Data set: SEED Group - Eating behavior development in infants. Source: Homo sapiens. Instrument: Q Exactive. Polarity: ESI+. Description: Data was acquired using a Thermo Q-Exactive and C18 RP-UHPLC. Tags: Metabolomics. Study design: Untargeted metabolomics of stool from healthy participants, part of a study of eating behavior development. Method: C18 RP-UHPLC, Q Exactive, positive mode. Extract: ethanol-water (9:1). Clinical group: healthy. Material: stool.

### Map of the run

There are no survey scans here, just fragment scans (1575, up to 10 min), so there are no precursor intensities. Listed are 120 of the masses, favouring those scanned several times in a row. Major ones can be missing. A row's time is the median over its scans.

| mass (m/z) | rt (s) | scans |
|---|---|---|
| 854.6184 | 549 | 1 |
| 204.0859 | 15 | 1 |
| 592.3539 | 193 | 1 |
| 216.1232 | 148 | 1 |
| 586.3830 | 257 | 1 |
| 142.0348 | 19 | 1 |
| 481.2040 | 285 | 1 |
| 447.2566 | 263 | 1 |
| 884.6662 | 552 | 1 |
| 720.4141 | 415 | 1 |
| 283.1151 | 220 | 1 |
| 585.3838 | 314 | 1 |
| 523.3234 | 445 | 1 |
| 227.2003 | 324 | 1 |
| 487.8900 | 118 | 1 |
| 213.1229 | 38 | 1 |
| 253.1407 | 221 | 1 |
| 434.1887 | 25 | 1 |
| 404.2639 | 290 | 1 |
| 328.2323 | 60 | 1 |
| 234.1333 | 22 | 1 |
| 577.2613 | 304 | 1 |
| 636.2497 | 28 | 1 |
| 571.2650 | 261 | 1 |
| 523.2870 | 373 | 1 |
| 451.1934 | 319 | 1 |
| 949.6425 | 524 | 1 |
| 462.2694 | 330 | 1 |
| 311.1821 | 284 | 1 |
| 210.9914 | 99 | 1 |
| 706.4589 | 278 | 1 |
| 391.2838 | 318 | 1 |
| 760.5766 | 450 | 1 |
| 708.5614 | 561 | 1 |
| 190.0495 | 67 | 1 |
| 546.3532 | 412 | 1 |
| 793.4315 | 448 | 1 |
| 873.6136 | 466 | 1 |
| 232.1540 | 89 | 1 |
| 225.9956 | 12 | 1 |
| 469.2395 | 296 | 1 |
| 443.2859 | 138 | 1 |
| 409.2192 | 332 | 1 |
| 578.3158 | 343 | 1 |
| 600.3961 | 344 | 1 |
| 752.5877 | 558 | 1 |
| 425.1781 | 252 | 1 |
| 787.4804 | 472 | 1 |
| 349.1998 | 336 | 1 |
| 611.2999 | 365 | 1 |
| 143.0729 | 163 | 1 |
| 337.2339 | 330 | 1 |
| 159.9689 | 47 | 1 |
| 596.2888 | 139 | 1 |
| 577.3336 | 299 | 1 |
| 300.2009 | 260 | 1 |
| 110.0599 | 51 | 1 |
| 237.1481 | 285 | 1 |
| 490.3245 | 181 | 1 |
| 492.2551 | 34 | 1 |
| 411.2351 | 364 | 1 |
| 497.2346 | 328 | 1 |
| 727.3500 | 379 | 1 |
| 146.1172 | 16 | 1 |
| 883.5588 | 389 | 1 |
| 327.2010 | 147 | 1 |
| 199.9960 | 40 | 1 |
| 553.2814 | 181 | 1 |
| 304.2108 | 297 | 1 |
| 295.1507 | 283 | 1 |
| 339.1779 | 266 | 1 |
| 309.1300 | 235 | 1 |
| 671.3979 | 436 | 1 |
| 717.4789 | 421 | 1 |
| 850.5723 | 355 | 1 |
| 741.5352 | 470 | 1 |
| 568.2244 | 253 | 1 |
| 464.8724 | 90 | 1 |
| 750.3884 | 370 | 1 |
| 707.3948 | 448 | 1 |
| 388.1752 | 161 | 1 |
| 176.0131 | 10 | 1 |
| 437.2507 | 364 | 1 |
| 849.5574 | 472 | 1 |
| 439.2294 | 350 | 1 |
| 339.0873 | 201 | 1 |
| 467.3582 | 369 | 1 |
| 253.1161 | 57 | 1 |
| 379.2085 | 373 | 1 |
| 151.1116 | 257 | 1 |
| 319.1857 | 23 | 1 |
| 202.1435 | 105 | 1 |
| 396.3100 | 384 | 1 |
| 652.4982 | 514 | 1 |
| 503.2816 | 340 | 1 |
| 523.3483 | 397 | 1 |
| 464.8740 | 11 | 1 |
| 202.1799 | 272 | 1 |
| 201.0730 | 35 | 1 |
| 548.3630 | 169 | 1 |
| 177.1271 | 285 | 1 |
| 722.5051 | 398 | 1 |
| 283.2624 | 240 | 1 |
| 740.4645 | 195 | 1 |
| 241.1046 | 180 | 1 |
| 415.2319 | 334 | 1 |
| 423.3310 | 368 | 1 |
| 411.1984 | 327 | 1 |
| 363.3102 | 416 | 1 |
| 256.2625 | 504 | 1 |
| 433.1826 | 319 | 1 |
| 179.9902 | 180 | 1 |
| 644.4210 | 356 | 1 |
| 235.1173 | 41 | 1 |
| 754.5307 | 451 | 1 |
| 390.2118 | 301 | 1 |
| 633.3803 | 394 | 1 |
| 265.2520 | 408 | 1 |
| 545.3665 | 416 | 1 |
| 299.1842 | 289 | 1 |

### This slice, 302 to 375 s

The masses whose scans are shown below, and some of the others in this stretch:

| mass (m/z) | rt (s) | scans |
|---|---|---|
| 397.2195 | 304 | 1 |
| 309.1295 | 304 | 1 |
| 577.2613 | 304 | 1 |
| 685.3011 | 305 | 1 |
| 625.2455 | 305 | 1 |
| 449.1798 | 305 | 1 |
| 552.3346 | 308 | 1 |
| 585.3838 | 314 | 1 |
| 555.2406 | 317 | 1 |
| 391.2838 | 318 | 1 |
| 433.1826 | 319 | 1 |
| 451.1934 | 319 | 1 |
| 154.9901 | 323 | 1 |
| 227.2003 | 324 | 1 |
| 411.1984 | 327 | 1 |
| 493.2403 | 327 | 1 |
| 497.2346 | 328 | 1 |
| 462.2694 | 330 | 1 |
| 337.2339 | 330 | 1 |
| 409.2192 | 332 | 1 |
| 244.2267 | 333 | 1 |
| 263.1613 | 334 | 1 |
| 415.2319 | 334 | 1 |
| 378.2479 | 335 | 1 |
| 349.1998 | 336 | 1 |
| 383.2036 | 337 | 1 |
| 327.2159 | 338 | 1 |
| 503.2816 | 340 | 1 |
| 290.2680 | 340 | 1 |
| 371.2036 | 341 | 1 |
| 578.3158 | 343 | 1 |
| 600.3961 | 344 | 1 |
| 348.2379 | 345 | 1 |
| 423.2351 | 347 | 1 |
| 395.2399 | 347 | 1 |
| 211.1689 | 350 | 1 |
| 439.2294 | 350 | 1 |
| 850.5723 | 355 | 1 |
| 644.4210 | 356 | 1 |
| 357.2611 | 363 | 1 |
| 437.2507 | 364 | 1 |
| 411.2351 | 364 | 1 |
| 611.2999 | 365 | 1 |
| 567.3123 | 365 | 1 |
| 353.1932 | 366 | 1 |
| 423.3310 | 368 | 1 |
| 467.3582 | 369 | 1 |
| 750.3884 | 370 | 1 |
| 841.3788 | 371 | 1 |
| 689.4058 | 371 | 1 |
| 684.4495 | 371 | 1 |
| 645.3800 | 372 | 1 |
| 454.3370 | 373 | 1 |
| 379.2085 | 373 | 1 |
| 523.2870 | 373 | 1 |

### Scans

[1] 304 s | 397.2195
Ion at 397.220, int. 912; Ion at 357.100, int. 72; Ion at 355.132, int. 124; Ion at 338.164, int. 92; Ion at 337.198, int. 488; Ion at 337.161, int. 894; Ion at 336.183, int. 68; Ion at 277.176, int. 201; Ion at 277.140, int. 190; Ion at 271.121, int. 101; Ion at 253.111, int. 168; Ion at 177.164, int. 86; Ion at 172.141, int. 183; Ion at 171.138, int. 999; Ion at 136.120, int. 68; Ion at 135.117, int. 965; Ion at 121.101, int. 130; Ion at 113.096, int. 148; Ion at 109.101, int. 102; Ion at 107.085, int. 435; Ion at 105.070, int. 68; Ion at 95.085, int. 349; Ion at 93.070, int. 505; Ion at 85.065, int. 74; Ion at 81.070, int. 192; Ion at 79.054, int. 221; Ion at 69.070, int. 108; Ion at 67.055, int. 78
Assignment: C19H34NaO7+; most likely C19H34O7 as [M+Na]+. No structure assigned.

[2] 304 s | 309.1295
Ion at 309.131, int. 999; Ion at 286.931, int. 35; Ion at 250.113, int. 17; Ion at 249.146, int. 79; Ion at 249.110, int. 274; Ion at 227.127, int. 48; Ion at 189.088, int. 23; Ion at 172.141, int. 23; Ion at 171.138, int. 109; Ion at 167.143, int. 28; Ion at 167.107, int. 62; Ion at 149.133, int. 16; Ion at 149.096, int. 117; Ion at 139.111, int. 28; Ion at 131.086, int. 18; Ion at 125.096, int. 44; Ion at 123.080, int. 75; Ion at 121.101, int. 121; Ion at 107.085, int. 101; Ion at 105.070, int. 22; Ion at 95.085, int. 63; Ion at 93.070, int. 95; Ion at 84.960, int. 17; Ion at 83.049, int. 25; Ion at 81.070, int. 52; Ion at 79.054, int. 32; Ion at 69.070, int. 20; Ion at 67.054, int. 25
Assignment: C14H22NaO6+; most likely C14H22O6 as [M+Na]+. No structure assigned.

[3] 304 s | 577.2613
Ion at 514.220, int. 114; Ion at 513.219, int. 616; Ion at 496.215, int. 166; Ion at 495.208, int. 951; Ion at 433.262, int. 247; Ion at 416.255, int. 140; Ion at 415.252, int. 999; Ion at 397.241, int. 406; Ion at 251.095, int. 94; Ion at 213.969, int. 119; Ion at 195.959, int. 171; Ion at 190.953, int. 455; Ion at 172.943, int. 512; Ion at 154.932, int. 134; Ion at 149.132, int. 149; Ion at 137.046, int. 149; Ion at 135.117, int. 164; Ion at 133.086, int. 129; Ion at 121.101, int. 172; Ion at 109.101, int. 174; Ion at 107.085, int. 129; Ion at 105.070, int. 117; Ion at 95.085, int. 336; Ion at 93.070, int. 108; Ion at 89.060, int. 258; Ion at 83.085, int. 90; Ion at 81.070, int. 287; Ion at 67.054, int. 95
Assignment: Tentative composition C26H37N6O9+. The call may need more than this one scan.

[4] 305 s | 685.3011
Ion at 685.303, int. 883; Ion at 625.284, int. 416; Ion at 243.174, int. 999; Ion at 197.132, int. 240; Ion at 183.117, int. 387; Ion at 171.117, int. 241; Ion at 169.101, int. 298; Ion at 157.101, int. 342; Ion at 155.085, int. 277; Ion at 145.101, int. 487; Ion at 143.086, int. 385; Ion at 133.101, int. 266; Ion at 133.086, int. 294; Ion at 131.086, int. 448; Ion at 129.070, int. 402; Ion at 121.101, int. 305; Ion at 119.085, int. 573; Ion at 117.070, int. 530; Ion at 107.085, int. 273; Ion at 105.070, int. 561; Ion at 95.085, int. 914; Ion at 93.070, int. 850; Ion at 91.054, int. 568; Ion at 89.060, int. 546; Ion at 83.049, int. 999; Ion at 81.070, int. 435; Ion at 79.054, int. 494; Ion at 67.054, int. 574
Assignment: Formula candidates: C40H45O10+, score 0.30. By mass alone: 119.085 C9H11+, 95.085 C7H11+, 93.070 C7H9+, 83.049 C5H7O+, 67.054 C5H7+.

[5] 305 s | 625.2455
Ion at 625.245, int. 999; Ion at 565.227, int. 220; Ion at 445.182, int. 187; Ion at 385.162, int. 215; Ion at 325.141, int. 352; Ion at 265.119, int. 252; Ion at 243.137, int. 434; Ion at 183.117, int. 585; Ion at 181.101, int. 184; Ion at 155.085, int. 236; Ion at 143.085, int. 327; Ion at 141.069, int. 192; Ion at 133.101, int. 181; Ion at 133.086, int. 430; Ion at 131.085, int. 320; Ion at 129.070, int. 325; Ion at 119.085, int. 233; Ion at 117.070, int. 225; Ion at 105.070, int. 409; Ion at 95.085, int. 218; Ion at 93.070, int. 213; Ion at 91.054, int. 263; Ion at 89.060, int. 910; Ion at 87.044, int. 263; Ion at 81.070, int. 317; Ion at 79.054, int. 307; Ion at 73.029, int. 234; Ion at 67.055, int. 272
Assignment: Formula candidates: C28H42NaO14+, score 0.13. Precursor loses C6H12O6 to 445.182. By mass alone: 143.085 C11H11+, 131.085 C10H11+, 129.070 C10H9+, 105.070 C8H9+, 89.060 C4H9O2+.

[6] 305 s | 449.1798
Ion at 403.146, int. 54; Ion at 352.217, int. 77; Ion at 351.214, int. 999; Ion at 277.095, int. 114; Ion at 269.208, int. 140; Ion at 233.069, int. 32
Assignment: C18H34NaO9S+; most likely C18H34O9S as [M+Na]+. No structure assigned. Class: Fatty Acyls. Another ion of the same compound would help confirm this.

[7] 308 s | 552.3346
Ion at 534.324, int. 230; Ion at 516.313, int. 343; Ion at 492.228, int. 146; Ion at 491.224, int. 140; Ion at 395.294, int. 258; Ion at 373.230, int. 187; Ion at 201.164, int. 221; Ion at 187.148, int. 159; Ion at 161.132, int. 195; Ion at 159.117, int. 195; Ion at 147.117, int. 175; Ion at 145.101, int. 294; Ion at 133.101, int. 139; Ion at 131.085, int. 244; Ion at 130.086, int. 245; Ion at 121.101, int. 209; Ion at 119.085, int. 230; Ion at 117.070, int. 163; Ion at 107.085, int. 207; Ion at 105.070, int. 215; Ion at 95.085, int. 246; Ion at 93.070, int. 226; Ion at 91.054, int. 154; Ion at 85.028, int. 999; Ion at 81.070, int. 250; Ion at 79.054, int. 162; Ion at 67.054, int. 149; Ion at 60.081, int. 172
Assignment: Tentative composition C30H50NO6S+.

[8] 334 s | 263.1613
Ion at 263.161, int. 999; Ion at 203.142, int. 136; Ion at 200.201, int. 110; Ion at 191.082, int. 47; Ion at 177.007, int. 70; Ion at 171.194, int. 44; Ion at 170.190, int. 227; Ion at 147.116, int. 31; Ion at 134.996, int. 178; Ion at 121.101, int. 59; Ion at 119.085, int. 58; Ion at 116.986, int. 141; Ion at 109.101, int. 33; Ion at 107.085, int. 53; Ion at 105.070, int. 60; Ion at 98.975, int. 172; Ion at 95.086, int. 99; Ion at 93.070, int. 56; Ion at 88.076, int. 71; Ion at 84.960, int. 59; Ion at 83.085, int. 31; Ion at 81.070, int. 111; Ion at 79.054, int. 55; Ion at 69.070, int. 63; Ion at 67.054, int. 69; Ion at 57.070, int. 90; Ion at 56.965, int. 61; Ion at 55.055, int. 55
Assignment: Ion formula C14H24NaO3+; adduct and structure open. Another ion of the same compound would help confirm this.

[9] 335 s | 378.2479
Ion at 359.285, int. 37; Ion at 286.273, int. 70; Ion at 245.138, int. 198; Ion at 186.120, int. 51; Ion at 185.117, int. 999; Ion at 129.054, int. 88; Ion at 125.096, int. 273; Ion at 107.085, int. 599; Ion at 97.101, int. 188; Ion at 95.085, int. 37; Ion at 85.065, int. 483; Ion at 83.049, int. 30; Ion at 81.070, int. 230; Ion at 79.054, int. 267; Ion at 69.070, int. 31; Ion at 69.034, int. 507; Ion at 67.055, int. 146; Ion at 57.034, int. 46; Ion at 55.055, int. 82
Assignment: C18H36NO7+; most likely C18H32O7 as [M+NH4]+. No structure assigned.

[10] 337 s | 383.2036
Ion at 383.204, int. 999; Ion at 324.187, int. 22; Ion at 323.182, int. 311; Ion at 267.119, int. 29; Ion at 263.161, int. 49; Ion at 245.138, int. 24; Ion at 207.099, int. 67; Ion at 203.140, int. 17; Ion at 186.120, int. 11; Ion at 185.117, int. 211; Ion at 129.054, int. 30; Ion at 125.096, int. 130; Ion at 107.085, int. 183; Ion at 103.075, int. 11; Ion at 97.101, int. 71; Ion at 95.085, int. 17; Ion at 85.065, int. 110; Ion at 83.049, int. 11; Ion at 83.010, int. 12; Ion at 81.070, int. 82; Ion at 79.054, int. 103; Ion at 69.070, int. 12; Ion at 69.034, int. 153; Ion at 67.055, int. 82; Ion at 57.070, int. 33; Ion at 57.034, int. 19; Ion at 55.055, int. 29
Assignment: Elutes with scan 9, and the two masses fit one molecule, C18H32O7, as [M+NH4]+ there and [M+Na]+ here. The ion is then C18H32NaO7+.

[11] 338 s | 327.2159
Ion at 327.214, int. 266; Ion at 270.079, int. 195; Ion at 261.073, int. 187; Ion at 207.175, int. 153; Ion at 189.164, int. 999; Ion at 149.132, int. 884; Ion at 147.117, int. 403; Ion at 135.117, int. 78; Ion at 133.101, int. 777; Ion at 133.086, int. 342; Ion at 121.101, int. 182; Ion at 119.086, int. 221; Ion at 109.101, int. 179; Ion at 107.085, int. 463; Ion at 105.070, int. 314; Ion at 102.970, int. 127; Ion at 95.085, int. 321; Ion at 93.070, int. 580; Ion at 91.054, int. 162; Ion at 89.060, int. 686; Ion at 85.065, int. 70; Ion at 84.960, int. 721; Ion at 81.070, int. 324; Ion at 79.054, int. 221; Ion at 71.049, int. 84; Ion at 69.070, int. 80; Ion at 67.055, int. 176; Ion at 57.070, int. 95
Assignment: C18H31O5+; most likely C18H30O5 as [M+H]+. No structure assigned.

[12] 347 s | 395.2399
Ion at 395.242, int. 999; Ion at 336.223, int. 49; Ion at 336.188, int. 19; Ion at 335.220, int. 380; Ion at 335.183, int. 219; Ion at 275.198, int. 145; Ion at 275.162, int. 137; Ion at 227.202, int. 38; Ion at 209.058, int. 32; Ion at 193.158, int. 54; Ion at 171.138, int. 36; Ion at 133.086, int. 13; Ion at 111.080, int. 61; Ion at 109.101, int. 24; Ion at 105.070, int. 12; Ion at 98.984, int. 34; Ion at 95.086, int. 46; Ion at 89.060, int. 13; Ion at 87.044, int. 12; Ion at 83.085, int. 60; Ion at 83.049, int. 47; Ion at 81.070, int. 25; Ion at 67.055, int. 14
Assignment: C20H36NaO6+; most likely C20H36O6 as [M+Na]+. No structure assigned.

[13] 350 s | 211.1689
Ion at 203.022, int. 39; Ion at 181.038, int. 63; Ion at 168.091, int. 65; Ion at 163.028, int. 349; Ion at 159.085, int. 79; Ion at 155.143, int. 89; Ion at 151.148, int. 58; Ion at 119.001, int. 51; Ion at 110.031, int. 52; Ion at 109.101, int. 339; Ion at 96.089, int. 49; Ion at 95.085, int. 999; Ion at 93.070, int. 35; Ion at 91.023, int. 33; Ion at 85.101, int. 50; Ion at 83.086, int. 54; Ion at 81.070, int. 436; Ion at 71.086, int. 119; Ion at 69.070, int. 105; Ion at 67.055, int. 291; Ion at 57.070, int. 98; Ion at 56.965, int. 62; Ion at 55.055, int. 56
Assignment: Ion formula C13H23O2+; adduct and structure open.

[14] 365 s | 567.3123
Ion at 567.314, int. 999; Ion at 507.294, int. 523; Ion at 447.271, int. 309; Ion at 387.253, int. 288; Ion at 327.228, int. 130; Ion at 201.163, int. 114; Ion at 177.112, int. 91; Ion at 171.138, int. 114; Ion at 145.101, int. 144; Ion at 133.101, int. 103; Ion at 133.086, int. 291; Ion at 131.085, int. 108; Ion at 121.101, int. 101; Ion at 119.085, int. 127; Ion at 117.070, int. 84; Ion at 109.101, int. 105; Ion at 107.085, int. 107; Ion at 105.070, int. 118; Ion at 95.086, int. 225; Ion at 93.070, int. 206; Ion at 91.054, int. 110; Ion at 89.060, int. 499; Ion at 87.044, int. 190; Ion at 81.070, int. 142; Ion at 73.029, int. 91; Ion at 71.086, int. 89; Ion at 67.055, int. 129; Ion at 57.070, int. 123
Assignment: Formula candidates: C28H48NaO10+, score 0.11. By mass alone: 145.101 C11H13+, 95.086 C7H11+, 93.070 C7H9+, 89.060 C4H9O2+, 87.044 C4H7O2+.

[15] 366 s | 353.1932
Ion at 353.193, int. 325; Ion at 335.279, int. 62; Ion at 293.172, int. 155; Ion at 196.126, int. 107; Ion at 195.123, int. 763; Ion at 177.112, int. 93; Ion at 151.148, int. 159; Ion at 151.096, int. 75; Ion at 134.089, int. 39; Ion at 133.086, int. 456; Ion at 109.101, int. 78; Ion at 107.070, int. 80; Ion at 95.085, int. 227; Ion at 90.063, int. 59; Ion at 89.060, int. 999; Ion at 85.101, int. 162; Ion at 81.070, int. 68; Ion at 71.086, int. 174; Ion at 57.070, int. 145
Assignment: C17H30NaO6+; most likely C17H30O6 as [M+Na]+. No structure assigned.

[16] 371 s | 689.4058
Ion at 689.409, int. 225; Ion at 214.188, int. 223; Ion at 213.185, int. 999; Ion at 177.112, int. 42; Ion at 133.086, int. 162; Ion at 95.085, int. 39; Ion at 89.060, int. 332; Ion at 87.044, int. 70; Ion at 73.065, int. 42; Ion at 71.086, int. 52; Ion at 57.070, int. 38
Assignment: By mass alone: 89.060 C4H9O2+, 87.044 C4H7O2+, 71.086 C5H11+.

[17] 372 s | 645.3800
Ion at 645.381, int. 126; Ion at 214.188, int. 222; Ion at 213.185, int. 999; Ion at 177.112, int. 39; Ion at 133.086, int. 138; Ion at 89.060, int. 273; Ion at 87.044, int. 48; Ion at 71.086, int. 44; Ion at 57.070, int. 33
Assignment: Formula candidates: C28H57N2O14+, score 0.15. By mass alone: 89.060 C4H9O2+.

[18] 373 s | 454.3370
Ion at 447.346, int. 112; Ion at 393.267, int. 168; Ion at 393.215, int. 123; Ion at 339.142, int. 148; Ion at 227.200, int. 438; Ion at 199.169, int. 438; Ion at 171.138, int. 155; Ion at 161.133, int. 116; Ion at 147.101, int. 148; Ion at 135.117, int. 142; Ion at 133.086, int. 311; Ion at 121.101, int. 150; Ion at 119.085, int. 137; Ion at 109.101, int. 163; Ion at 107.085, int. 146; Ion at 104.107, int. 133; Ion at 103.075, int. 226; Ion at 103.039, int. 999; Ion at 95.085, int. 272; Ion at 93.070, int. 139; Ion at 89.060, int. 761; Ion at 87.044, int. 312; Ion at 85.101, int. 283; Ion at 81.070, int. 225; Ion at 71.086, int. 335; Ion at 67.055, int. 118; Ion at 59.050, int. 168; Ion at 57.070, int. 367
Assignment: C22H48NO8+; most likely C22H44O8 as [M+NH4]+. No structure assigned. A better scan would help confirm this.
Possible structures for C22H44O8 [M+NH4]+ (probability):
CCCCCCCCCCOCCOCCOCCOCCOCCOCC(=O)O 9%
CCCCCCCCCCOC(=O)COCCOCCOCCOCCOCCO (in silico) 3%
something else 88%

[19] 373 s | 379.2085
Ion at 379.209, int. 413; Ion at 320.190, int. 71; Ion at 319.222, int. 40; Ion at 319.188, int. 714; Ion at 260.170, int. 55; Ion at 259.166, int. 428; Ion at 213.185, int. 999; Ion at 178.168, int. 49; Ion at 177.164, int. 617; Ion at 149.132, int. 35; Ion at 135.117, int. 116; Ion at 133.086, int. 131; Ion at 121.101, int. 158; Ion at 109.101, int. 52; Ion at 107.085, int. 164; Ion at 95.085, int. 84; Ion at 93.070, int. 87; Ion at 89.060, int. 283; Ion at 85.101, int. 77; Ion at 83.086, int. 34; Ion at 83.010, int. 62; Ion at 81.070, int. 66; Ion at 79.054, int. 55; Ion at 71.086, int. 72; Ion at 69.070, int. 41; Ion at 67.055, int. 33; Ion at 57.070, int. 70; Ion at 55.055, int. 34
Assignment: C19H32NaO6+; most likely C19H32O6 as [M+Na]+. No structure assigned.

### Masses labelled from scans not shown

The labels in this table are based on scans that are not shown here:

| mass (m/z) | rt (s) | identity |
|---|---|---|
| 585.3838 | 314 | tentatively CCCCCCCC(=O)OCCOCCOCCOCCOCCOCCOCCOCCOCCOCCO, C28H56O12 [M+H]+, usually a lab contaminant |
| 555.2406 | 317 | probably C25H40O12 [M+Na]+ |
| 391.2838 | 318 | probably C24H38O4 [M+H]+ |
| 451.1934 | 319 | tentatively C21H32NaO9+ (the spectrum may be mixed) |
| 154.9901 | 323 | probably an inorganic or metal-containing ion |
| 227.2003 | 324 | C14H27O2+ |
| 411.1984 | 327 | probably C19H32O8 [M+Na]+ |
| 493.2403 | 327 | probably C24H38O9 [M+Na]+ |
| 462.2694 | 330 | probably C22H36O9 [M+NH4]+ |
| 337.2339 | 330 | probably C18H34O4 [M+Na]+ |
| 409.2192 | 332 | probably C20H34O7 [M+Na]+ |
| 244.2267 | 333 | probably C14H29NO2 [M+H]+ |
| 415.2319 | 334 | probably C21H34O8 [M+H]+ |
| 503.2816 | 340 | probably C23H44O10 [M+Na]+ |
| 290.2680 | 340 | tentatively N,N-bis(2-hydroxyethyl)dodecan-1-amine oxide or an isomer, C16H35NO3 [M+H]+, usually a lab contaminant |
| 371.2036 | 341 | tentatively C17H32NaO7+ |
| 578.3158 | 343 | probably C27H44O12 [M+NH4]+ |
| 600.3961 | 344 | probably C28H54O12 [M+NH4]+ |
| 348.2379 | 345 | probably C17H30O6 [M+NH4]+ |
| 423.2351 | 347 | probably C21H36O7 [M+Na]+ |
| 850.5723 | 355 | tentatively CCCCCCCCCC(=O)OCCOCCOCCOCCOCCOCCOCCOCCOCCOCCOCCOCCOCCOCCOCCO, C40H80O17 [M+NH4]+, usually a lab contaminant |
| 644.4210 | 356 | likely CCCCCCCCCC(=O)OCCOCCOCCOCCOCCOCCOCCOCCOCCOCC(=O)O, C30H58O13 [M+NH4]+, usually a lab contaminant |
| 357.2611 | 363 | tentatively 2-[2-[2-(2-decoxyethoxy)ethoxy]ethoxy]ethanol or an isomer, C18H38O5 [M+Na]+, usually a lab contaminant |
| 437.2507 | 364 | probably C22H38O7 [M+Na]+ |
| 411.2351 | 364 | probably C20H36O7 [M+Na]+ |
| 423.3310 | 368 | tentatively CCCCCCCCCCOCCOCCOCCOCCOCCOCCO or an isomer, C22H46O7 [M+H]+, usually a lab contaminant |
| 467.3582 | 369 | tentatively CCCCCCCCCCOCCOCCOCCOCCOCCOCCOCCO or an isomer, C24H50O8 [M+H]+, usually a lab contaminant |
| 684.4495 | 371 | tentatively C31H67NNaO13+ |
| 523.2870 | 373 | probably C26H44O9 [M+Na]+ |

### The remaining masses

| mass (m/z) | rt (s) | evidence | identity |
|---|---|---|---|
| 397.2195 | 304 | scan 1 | probably C19H34O7 [M+Na]+ |
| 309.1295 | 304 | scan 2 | probably C14H22O6 [M+Na]+ |
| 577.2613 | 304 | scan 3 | tentatively C26H37N6O9+ |
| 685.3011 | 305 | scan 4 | unknown |
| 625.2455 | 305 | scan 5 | unknown |
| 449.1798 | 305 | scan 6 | probably C18H34O9S [M+Na]+, in a PEG-type series, so probably a contaminant |
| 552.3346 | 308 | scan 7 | tentatively C30H50NO6S+ |
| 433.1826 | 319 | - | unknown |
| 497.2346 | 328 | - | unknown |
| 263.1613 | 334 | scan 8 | probably C14H24NaO3+ |
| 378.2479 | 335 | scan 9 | probably C18H32O7 [M+NH4]+ |
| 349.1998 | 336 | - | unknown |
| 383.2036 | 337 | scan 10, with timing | probably [M+Na]+ of the molecule that gives 378.2479 (C18H32O7) |
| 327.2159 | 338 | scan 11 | probably C18H30O5 [M+H]+ |
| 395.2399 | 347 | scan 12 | probably C20H36O6 [M+Na]+ |
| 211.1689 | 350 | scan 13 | C13H23O2+ |
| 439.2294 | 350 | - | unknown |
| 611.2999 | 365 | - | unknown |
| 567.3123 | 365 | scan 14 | unknown |
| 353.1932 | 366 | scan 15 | probably C17H30O6 [M+Na]+ |
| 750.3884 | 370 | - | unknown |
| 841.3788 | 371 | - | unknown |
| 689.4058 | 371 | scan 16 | unknown |
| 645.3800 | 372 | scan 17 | unknown |
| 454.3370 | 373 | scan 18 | probably C22H44O8 [M+NH4]+ |
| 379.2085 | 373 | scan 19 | probably C19H32O6 [M+Na]+ |

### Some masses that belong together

- At 335 s, 2 masses probably come from one molecule, C18H32O7: 378.2479 [M+NH4]+ and 383.2036 [M+Na]+.